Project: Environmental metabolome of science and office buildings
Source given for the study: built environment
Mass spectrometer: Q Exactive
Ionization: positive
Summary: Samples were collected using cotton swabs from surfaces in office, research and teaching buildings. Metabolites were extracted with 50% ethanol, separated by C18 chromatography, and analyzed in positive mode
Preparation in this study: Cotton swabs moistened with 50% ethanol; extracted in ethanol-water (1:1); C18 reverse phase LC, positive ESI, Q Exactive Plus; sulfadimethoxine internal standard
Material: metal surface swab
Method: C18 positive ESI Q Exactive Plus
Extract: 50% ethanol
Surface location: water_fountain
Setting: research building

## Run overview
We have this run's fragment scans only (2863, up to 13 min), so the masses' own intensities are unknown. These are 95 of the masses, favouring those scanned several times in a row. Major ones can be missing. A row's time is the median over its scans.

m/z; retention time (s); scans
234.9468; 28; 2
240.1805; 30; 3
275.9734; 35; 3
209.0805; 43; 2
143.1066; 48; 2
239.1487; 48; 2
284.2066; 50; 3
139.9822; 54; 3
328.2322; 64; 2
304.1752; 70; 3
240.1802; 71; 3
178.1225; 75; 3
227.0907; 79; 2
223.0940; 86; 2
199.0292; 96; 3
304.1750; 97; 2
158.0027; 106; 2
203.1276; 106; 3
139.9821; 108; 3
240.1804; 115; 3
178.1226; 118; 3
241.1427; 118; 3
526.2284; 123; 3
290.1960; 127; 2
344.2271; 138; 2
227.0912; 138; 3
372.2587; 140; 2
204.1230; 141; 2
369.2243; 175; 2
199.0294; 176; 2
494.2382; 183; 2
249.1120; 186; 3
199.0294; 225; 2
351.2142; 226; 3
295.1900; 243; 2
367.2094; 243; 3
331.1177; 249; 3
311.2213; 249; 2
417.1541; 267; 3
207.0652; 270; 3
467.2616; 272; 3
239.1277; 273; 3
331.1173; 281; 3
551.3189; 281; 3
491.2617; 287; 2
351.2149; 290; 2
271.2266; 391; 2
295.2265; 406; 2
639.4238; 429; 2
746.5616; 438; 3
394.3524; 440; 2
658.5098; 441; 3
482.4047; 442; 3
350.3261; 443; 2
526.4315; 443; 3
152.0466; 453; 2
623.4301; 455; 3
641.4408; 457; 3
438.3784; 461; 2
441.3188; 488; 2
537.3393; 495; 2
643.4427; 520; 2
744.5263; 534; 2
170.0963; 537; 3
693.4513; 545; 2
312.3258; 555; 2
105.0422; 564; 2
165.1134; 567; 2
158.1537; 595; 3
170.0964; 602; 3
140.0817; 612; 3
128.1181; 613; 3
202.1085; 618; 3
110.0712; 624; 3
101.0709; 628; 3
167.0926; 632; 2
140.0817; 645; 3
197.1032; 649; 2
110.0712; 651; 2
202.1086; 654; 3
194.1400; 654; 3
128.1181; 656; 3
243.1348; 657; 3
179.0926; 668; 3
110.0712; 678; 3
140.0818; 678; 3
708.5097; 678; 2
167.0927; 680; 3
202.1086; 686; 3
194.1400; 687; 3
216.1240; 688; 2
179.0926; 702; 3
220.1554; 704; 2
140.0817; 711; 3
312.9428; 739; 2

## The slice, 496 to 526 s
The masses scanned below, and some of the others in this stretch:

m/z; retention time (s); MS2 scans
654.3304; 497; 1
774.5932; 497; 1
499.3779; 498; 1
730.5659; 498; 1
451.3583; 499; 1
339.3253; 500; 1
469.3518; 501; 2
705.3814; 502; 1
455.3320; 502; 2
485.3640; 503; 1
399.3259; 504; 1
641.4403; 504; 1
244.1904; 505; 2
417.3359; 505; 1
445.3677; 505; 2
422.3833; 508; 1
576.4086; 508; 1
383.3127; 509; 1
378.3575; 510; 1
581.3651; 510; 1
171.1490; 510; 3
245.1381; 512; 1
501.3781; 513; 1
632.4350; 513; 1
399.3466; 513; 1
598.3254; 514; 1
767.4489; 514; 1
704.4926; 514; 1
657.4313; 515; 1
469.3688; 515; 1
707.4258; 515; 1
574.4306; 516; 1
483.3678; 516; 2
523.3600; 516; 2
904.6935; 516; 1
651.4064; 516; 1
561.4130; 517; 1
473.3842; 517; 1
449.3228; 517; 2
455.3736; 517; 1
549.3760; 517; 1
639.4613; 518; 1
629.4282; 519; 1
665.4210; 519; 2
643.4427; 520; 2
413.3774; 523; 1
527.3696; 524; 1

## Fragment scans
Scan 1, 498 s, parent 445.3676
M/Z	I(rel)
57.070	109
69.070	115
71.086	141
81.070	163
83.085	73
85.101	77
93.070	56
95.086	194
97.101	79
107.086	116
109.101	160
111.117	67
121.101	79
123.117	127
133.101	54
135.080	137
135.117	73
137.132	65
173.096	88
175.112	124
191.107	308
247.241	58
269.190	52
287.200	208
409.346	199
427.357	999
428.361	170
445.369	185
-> C29H49O3+; most likely C29H48O3 as [M+H]+. No structure assigned. Confidence 0.96. Class: Steroids and steroid derivatives.
Assigned peaks: m/z 57.070 C4H9+; m/z 69.070 C5H9+; m/z 71.086 C5H11+; m/z 81.070 C6H9+; m/z 83.085 C6H11+; m/z 85.101 C6H13+; m/z 93.070 C7H9+; m/z 95.086 C7H11+; m/z 97.101 C7H13+; m/z 107.086 C8H11+; m/z 109.101 C8H13+; m/z 111.117 C8H15+; m/z 123.117 C9H15+; m/z 133.101 C10H13+; m/z 135.080 C9H11O+; m/z 135.117 C10H15+; m/z 137.132 C10H17+; m/z 173.096 C12H13O+; m/z 175.112 C12H15O+; m/z 191.107 C12H15O2+; m/z 247.241 C18H31+; m/z 287.200 C19H27O2+; m/z 409.346 C29H45O+ (loss of 2 H2O); m/z 427.357 C29H47O2+ (loss of H2O); m/z 445.369 C29H49O3+ (precursor)

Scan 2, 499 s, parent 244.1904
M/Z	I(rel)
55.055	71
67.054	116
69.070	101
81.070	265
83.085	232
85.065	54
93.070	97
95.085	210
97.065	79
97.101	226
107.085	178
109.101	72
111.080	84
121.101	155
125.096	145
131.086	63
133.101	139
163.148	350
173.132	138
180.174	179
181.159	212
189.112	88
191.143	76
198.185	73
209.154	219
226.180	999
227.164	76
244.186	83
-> The ion is C13H26NO3+. Confidence 1.00. Class: Fatty Acyls.
Assigned peaks: m/z 55.055 C4H7+; m/z 67.054 C5H7+; m/z 69.070 C5H9+; m/z 81.070 C6H9+; m/z 83.085 C6H11+; m/z 85.065 C5H9O+; m/z 93.070 C7H9+; m/z 95.085 C7H11+; m/z 97.065 C6H9O+; m/z 97.101 C7H13+; m/z 107.085 C8H11+; m/z 109.101 C8H13+; m/z 111.080 C7H11O+; m/z 131.086 C10H11+; m/z 133.101 C10H13+; m/z 163.148 C12H19+; m/z 173.132 C13H17+; m/z 180.174 C12H22N+ (loss of CH2O2 + H2O); m/z 181.159 C12H21O+ (loss of CH5NO2); m/z 191.143 C13H19O+ (loss of 2 H2O + NH3); m/z 198.185 C12H24NO+ (loss of CH2O2); m/z 209.154 C13H21O2+ (loss of H2O + NH3); m/z 226.180 C13H24NO2+ (loss of H2O); m/z 227.164 C13H23O3+ (loss of NH3)

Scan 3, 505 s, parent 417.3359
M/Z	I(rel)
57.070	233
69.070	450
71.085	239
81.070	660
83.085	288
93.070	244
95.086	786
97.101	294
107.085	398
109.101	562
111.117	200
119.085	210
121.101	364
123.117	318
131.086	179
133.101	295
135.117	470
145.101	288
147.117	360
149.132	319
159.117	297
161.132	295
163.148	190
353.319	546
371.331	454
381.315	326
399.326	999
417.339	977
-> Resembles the [M+H-H2O]+ spectrum of Deoxycholic acid (CC(CCC(=O)O)C1CCC2C3CCC4CC(O)CCC4(C)C3CC(O)C12C, m/z 375.2894); the precursor differs by +C3H6. That gives C27H45O3+. The link is tentative.
Assigned peaks: m/z 69.070 C5H9+; m/z 81.070 C6H9+; m/z 83.085 C6H11+; m/z 93.070 C7H9+; m/z 95.086 C7H11+; m/z 97.101 C7H13+; m/z 107.085 C8H11+; m/z 109.101 C8H13+; m/z 111.117 C8H15+; m/z 119.085 C9H11+; m/z 123.117 C9H15+; m/z 131.086 C10H11+; m/z 133.101 C10H13+; m/z 135.117 C10H15+; m/z 145.101 C11H13+; m/z 147.117 C11H15+; m/z 149.132 C11H17+; m/z 159.117 C12H15+; m/z 161.132 C12H17+; m/z 163.148 C12H19+; m/z 353.319 C26H41+ (loss of CH2O2 + H2O); m/z 381.315 C27H41O+ (loss of 2 H2O); m/z 399.326 C27H43O2+ (loss of H2O); m/z 417.339 C27H45O3+ (precursor)

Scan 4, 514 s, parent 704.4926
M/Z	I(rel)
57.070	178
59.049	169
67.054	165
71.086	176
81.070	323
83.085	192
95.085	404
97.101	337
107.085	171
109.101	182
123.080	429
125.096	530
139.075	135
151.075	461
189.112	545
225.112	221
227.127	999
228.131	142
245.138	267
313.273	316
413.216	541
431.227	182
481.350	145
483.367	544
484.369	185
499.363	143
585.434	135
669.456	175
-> Best ion formula, uncertain: C37H70NO11+.
Assigned peaks: m/z 57.070 C4H9+; m/z 59.049 C3H7O+; m/z 67.054 C5H7+; m/z 71.086 C5H11+; m/z 81.070 C6H9+; m/z 83.085 C6H11+; m/z 95.085 C7H11+; m/z 97.101 C7H13+; m/z 107.085 C8H11+; m/z 109.101 C8H13+; m/z 123.080 C8H11O+; m/z 139.075 C8H11O2+; m/z 151.075 C9H11O2+; m/z 189.112 C9H17O4+; m/z 225.112 C12H17O4+; m/z 227.127 C12H19O4+; m/z 245.138 C12H21O5+; m/z 313.273 C19H37O3+; m/z 431.227 C21H35O9+; m/z 483.367 C28H51O6+; m/z 499.363 C28H51O7+; m/z 585.434 C33H61O8+; m/z 669.456 C37H65O10+ (loss of H2O + NH3)

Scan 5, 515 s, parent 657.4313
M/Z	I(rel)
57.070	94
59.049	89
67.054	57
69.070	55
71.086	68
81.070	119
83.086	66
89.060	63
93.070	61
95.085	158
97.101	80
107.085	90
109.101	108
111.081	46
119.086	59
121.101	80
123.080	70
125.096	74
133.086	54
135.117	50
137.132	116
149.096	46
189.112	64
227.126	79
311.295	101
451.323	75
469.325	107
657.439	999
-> Tentative formulas, best first: C34H61N2O10+ 0.47. By mass alone: 149.096 C10H13O+, 137.132 C10H17+, 135.117 C10H15+, 133.086 C6H13O3+, 123.080 C8H11O+, 119.086 C9H11+, 111.081 C7H11O+, 109.101 C8H13+, 107.085 C8H11+, 97.101 C7H13+, 95.085 C7H11+, 93.070 C7H9+, 89.060 C4H9O2+, 83.086 C6H11+, 81.070 C6H9+, 71.086 C5H11+, 69.070 C5H9+, 67.054 C5H7+, 59.049 C3H7O+, 57.070 C4H9+. Often a marker: 133.086 (polyethylene glycol unit), 89.060 (polyethylene glycol unit); isomers are possible.

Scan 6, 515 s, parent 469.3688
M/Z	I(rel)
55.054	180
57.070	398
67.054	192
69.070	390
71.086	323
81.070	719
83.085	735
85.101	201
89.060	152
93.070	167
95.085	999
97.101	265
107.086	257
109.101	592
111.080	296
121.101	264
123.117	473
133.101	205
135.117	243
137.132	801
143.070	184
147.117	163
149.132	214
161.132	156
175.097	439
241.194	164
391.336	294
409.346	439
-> C31H49O3+; most likely C31H48O3 as [M+H]+. No structure assigned. This scan alone may not settle the call. Confidence 0.78.
Assigned peaks: m/z 55.054 C4H7+; m/z 57.070 C4H9+; m/z 67.054 C5H7+; m/z 69.070 C5H9+; m/z 71.086 C5H11+; m/z 81.070 C6H9+; m/z 83.085 C6H11+; m/z 85.101 C6H13+; m/z 93.070 C7H9+; m/z 95.085 C7H11+; m/z 97.101 C7H13+; m/z 107.086 C8H11+; m/z 109.101 C8H13+; m/z 111.080 C7H11O+; m/z 123.117 C9H15+; m/z 133.101 C10H13+; m/z 135.117 C10H15+; m/z 137.132 C10H17+; m/z 143.070 C7H11O3+; m/z 147.117 C11H15+; m/z 149.132 C11H17+; m/z 161.132 C12H17+; m/z 241.194 C18H25+; m/z 391.336 C29H43+ (loss of C2H6O3); m/z 409.346 C29H45O+ (loss of C2H4O2)
Structure candidates for C31H48O3 [M+H]+, most likely first: COC(=O)C12CCC(C)(C)CC1=C1CCC3C4(C)CCC(=O)C(C)(C)C4CCC3(C)C1(C)CC2, p=27%; Ursonic acid methyl ester, COC(=O)C12CCC(C)C(C)C1C1=CCC3C4(C)CCC(=O)C(C)(C)C4CCC3(C)C1(C)CC2, p=12%; methyl betulonate, C=C(C)C1CCC2(C(=O)OC)CCC3(C)C(CCC4C5(C)CCC(=O)C(C)(C)C5CCC43C)C12, p=8%; other, p=53%

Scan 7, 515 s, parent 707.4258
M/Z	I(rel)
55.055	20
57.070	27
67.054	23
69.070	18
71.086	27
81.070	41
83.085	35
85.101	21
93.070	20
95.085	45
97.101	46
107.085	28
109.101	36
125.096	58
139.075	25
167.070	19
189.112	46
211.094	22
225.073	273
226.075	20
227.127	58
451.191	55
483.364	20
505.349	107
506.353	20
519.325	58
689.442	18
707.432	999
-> By mass alone: 109.101 C8H13+, 107.085 C8H11+, 97.101 C7H13+, 95.085 C7H11+, 93.070 C7H9+, 85.101 C6H13+, 83.085 C6H11+, 81.070 C6H9+, 71.086 C5H11+, 69.070 C5H9+, 67.054 C5H7+, 57.070 C4H9+, 55.055 C4H7+.

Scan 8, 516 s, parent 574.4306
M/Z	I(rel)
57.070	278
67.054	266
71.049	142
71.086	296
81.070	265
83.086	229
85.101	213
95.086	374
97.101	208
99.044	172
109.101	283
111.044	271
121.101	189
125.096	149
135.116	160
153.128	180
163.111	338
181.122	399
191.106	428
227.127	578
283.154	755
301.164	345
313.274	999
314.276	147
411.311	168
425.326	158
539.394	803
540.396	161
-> Best ion formula, uncertain: C31H60NO8+.
Assigned peaks: m/z 57.070 C4H9+; m/z 67.054 C5H7+; m/z 71.049 C4H7O+; m/z 71.086 C5H11+; m/z 81.070 C6H9+; m/z 83.086 C6H11+; m/z 85.101 C6H13+; m/z 95.086 C7H11+; m/z 97.101 C7H13+; m/z 99.044 C5H7O2+; m/z 109.101 C8H13+; m/z 111.044 C6H7O2+; m/z 135.116 C10H15+; m/z 153.128 C10H17O+; m/z 163.111 C11H15O+; m/z 181.122 C11H17O2+; m/z 191.106 C12H15O2+; m/z 227.127 C12H19O4+; m/z 283.154 C15H23O5+; m/z 301.164 C15H25O6+; m/z 313.274 C19H37O3+; m/z 411.311 C24H43O5+; m/z 425.326 C25H45O5+; m/z 539.394 C31H55O7+ (loss of H2O + NH3)

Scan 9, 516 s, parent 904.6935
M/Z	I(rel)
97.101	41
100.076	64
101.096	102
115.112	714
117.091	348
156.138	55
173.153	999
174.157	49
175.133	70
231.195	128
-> Best ion formula, uncertain: C46H98NO15+. Confidence 0.66. Class: Organooxygen compounds.
Assigned peaks: m/z 97.101 C7H13+; m/z 101.096 C6H13O+; m/z 115.112 C7H15O+; m/z 117.091 C6H13O2+; m/z 156.138 C9H18NO+; m/z 173.153 C10H21O2+; m/z 175.133 C9H19O3+; m/z 231.195 C13H27O3+
Structure candidates for C46H94O15 [M+NH4]+, most likely first: CCCCOCC(C)OCC(C)OCC(C)OCC(C)OCC(C)OCC(C)OCC(C)OCC(C)OCC(C)OCC(C)OCC(C)OCC(C)OCC(C)OCC(C)O, p=43%; CCCCOC(C)COC(C)COC(C)COC(C)COC(C)COC(C)COC(C)COC(C)COC(C)COC(C)COC(C)COC(C)COC(C)COC(C)CO, p=9%; other, p=48%

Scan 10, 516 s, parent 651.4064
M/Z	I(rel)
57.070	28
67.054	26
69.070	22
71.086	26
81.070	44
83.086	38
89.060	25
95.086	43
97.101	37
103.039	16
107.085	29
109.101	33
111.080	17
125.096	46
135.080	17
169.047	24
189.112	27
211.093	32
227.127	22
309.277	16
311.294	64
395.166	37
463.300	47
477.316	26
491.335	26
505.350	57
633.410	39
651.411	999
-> Best ion formula, uncertain: C34H60NaO10+. This scan alone may not settle the call. Confidence 0.71.
Assigned peaks: m/z 57.070 C4H9+; m/z 67.054 C5H7+; m/z 69.070 C5H9+; m/z 71.086 C5H11+; m/z 81.070 C6H9+; m/z 83.086 C6H11+; m/z 95.086 C7H11+; m/z 97.101 C7H13+; m/z 103.039 C4H7O3+; m/z 107.085 C8H11+; m/z 109.101 C8H13+; m/z 111.080 C7H11O+; m/z 135.080 C9H11O+; m/z 169.047 C6H10NaO4+; m/z 189.112 C9H17O4+; m/z 227.127 C12H19O4+; m/z 309.277 C18H38NaO2+; m/z 311.294 C20H39O2+; m/z 505.350 C28H50NaO6+; m/z 651.411 C34H60NaO10+ (precursor)

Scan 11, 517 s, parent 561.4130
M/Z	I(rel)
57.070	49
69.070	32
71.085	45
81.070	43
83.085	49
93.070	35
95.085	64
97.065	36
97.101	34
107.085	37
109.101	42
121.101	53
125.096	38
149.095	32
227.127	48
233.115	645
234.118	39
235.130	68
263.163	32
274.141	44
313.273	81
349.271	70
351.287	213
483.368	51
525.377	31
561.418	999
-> By mass alone: 109.101 C8H13+, 107.085 C8H11+, 97.101 C7H13+, 97.065 C6H9O+, 95.085 C7H11+, 93.070 C7H9+, 83.085 C6H11+, 81.070 C6H9+, 71.085 C5H11+, 57.070 C4H9+.

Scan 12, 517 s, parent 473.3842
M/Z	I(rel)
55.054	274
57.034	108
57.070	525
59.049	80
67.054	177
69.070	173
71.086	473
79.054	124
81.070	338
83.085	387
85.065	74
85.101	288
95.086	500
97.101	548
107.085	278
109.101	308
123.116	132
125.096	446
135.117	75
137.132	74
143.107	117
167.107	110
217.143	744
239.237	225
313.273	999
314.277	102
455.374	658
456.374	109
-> Best ion formula, uncertain: C27H53O6+.
Assigned peaks: m/z 55.054 C4H7+; m/z 57.034 C3H5O+; m/z 57.070 C4H9+; m/z 59.049 C3H7O+; m/z 67.054 C5H7+; m/z 69.070 C5H9+; m/z 71.086 C5H11+; m/z 79.054 C6H7+; m/z 81.070 C6H9+; m/z 83.085 C6H11+; m/z 85.065 C5H9O+; m/z 85.101 C6H13+; m/z 95.086 C7H11+; m/z 97.101 C7H13+; m/z 107.085 C8H11+; m/z 109.101 C8H13+; m/z 123.116 C9H15+; m/z 135.117 C10H15+; m/z 137.132 C10H17+; m/z 143.107 C8H15O2+; m/z 167.107 C10H15O2+; m/z 217.143 C11H21O4+; m/z 239.237 C16H31O+; m/z 313.273 C19H37O3+; m/z 455.374 C27H51O5+ (loss of H2O)

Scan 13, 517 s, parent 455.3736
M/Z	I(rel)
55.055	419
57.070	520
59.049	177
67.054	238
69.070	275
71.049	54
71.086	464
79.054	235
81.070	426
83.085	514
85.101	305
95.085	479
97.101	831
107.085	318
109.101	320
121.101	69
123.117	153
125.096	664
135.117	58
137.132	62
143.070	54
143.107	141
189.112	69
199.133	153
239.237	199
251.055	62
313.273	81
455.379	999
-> Tentative formulas, best first: C27H51O5+ 0.77; C28H47N4O+ 0.19. If right, neutral C27H50O5, [M+H]+. If C27H51O5+: assigned ions: 313.273 C19H37O3+, 239.237 C16H31O+, 199.133 C11H19O3+, 189.112 C9H17O4+, 143.107 C8H15O2+, 143.070 C7H11O3+, 137.132 C10H17+, 135.117 C10H15+, 123.117 C9H15+, 109.101 C8H13+, 107.085 C8H11+, 97.101 C7H13+, 95.085 C7H11+, 85.101 C6H13+, 83.085 C6H11+, 81.070 C6H9+, 79.054 C6H7+, 71.086 C5H11+, 71.049 C4H7O+, 69.070 C5H9+, 67.054 C5H7+, 59.049 C3H7O+, 57.070 C4H9+, 55.055 C4H7+.

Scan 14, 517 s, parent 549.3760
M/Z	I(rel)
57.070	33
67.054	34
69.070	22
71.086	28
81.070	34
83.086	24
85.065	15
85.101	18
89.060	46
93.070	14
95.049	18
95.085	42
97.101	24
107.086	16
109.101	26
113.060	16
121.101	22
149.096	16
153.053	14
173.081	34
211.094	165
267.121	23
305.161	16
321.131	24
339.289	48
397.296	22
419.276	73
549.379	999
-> Best ion formula, uncertain: C30H54NaO7+.
Assigned peaks: m/z 57.070 C4H9+; m/z 67.054 C5H7+; m/z 69.070 C5H9+; m/z 71.086 C5H11+; m/z 81.070 C6H9+; m/z 83.086 C6H11+; m/z 85.065 C5H9O+; m/z 85.101 C6H13+; m/z 93.070 C7H9+; m/z 95.049 C6H7O+; m/z 95.085 C7H11+; m/z 97.101 C7H13+; m/z 107.086 C8H11+; m/z 109.101 C8H13+; m/z 113.060 C6H9O2+; m/z 149.096 C10H13O+; m/z 153.053 C6H10NaO3+; m/z 173.081 C8H13O4+; m/z 211.094 C9H16NaO4+; m/z 267.121 C12H20NaO5+; m/z 321.131 C15H22NaO6+; m/z 339.289 C21H39O3+; m/z 419.276 C23H40NaO5+; m/z 549.379 C30H54NaO7+ (precursor)

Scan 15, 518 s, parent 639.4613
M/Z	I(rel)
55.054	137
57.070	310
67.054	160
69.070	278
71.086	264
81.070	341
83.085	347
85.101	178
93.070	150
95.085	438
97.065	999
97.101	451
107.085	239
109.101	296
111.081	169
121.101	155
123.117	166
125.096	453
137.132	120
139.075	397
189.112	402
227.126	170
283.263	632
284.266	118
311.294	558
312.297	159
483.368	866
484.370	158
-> Formula C40H62O6 ([M+H]+), rings plus double bonds: 10. No structure assigned.
Assigned peaks: m/z 55.054 C4H7+; m/z 57.070 C4H9+; m/z 67.054 C5H7+; m/z 69.070 C5H9+; m/z 71.086 C5H11+; m/z 81.070 C6H9+; m/z 83.085 C6H11+; m/z 85.101 C6H13+; m/z 93.070 C7H9+; m/z 95.085 C7H11+; m/z 97.065 C6H9O+; m/z 97.101 C7H13+; m/z 107.085 C8H11+; m/z 109.101 C8H13+; m/z 111.081 C7H11O+; m/z 123.117 C9H15+; m/z 137.132 C10H17+; m/z 139.075 C8H11O2+; m/z 189.112 C9H17O4+; m/z 283.263 C18H35O2+; m/z 311.294 C20H39O2+; m/z 483.368 C28H51O6+

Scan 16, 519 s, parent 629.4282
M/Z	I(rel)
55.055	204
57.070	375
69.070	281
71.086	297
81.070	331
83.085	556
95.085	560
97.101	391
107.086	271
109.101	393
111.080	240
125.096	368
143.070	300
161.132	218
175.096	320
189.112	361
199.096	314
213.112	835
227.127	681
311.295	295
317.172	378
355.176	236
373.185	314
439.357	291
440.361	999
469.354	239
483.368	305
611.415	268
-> Tentative formulas, best first: C33H62N2O7P+ 0.85; C35H57N4O6+ 0.08. If right, neutral C33H61N2O7P, [M+H]+. If C33H62N2O7P+: fragment formulas: 469.354 C26H50N2O3P+, 439.357 C30H47O2+, 317.172 C12H30O7P+, 311.295 C20H39O2+, 227.127 C12H19O4+, 213.112 C11H17O4+, 199.096 C10H15O4+, 189.112 C9H17O4+, 175.096 C8H15O4+, 161.132 C12H17+, 143.070 C7H11O3+, 111.080 C7H11O+, 109.101 C8H13+, 107.086 C8H11+, 97.101 C7H13+, 95.085 C7H11+, 83.085 C6H11+, 81.070 C6H9+, 71.086 C5H11+, 69.070 C5H9+, 57.070 C4H9+, 55.055 C4H7+.

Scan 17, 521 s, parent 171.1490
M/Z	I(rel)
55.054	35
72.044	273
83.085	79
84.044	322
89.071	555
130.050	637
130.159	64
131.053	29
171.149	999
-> C9H19N2O+; most likely C9H18N2O as [M+H]+. No structure assigned. Confidence 0.91.
Assigned peaks: m/z 55.054 C4H7+; m/z 72.044 C3H6NO+ (loss of C6H13N); m/z 83.085 C6H11+ (loss of C3H8N2O); m/z 84.044 C4H6NO+ (loss of C5H13N); m/z 89.071 C3H9N2O+ (loss of C6H10); m/z 171.149 C9H19N2O+ (precursor)
Structure candidates for C9H18N2O [M+H]+, most likely first: 3-Cyclohexyl-1,1-dimethylurea, CN(C)C(=O)NC1CCCCC1, p=14%; other, p=86%

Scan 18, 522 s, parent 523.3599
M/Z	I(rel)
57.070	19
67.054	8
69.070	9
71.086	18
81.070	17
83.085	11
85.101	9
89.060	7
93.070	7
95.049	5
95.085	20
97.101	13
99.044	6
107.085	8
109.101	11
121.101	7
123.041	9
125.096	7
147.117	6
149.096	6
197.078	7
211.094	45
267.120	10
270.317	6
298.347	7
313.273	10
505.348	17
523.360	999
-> Best ion formula, uncertain: C28H52NaO7+.
Assigned peaks: m/z 57.070 C4H9+; m/z 67.054 C5H7+; m/z 69.070 C5H9+; m/z 71.086 C5H11+; m/z 81.070 C6H9+; m/z 83.085 C6H11+; m/z 85.101 C6H13+; m/z 93.070 C7H9+; m/z 95.049 C6H7O+; m/z 95.085 C7H11+; m/z 97.101 C7H13+; m/z 99.044 C5H7O2+; m/z 107.085 C8H11+; m/z 109.101 C8H13+; m/z 123.041 C5H8NaO2+; m/z 147.117 C11H15+; m/z 149.096 C10H13O+; m/z 197.078 C8H14NaO4+; m/z 211.094 C9H16NaO4+; m/z 267.120 C12H20NaO5+; m/z 313.273 C19H37O3+; m/z 505.348 C28H50NaO6+ (loss of H2O); m/z 523.360 C28H52NaO7+ (precursor)

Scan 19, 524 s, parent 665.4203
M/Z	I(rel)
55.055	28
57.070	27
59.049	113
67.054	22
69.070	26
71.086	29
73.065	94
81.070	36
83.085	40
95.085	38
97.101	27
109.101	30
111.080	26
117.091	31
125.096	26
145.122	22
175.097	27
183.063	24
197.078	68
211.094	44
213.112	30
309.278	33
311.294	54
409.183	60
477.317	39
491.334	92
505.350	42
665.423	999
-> Tentative formulas, best first: C35H62NaO10+ 0.15. By mass alone: 145.122 C8H17O2+, 117.091 C6H13O2+, 111.080 C7H11O+, 109.101 C8H13+, 97.101 C7H13+, 95.085 C7H11+, 83.085 C6H11+, 81.070 C6H9+, 73.065 C4H9O+, 71.086 C5H11+, 69.070 C5H9+, 67.054 C5H7+, 59.049 C3H7O+, 57.070 C4H9+, 55.055 C4H7+.

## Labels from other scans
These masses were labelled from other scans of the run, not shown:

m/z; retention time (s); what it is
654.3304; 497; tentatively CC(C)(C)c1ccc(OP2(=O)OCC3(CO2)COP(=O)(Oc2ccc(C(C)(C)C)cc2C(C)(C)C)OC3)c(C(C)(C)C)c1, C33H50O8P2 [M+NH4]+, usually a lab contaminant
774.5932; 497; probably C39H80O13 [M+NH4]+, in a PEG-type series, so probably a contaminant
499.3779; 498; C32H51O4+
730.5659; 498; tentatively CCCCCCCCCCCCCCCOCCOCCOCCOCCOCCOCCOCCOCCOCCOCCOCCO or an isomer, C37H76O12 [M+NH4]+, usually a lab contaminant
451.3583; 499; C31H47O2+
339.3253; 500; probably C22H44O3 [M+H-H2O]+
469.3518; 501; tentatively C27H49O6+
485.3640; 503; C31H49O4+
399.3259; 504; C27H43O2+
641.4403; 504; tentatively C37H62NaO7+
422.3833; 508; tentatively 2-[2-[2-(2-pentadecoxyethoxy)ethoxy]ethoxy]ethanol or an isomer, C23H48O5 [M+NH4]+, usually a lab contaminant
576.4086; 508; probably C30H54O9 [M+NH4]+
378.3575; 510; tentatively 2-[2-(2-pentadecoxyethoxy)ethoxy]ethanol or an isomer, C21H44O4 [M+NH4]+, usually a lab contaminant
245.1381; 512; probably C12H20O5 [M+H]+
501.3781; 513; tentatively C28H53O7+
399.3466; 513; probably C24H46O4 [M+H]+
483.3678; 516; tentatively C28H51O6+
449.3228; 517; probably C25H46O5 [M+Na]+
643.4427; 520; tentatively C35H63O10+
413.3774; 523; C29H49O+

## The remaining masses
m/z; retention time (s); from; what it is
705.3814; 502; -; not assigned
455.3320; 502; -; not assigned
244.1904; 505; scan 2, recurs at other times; C13H26NO3+ (perhaps background, or a peak's tail)
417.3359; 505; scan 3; C27H45O3+
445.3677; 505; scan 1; probably C29H48O3 [M+H]+
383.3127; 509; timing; probably [M+Na]+ of the molecule that gives 378.3575 (tentatively 2-[2-(2-pentadecoxyethoxy)ethoxy]ethanol or an isomer), usually a lab contaminant
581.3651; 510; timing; probably [M+Na]+ of the molecule that gives 576.4086 (C30H54O9)
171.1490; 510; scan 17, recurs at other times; probably C9H18N2O [M+H]+ (perhaps background, or a peak's tail)
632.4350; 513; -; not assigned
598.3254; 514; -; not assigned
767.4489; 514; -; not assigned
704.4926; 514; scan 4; tentatively C37H70NO11+
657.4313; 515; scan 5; not assigned
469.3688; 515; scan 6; probably C31H48O3 [M+H]+
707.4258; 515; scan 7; not assigned
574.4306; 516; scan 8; tentatively C31H60NO8+
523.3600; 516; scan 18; tentatively C28H52NaO7+
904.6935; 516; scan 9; tentatively C46H98NO15+
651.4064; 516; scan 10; tentatively C34H60NaO10+
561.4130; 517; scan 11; not assigned
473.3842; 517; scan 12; tentatively C27H53O6+
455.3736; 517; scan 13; not assigned
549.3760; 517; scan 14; tentatively C30H54NaO7+
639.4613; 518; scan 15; probably C40H62O6 [M+H]+
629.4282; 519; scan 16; not assigned
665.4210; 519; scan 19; not assigned
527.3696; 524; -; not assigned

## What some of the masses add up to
- At 508 s, 2 masses probably come from one molecule, C30H54O9: 576.4086 [M+NH4]+ and 581.3651 [M+Na]+.
- At 510 s, 2 masses probably come from one molecule, tentatively 2-[2-(2-pentadecoxyethoxy)ethoxy]ethanol or an isomer (C21H44O4), usually a lab contaminant: 378.3575 [M+NH4]+ and 383.3127 [M+Na]+.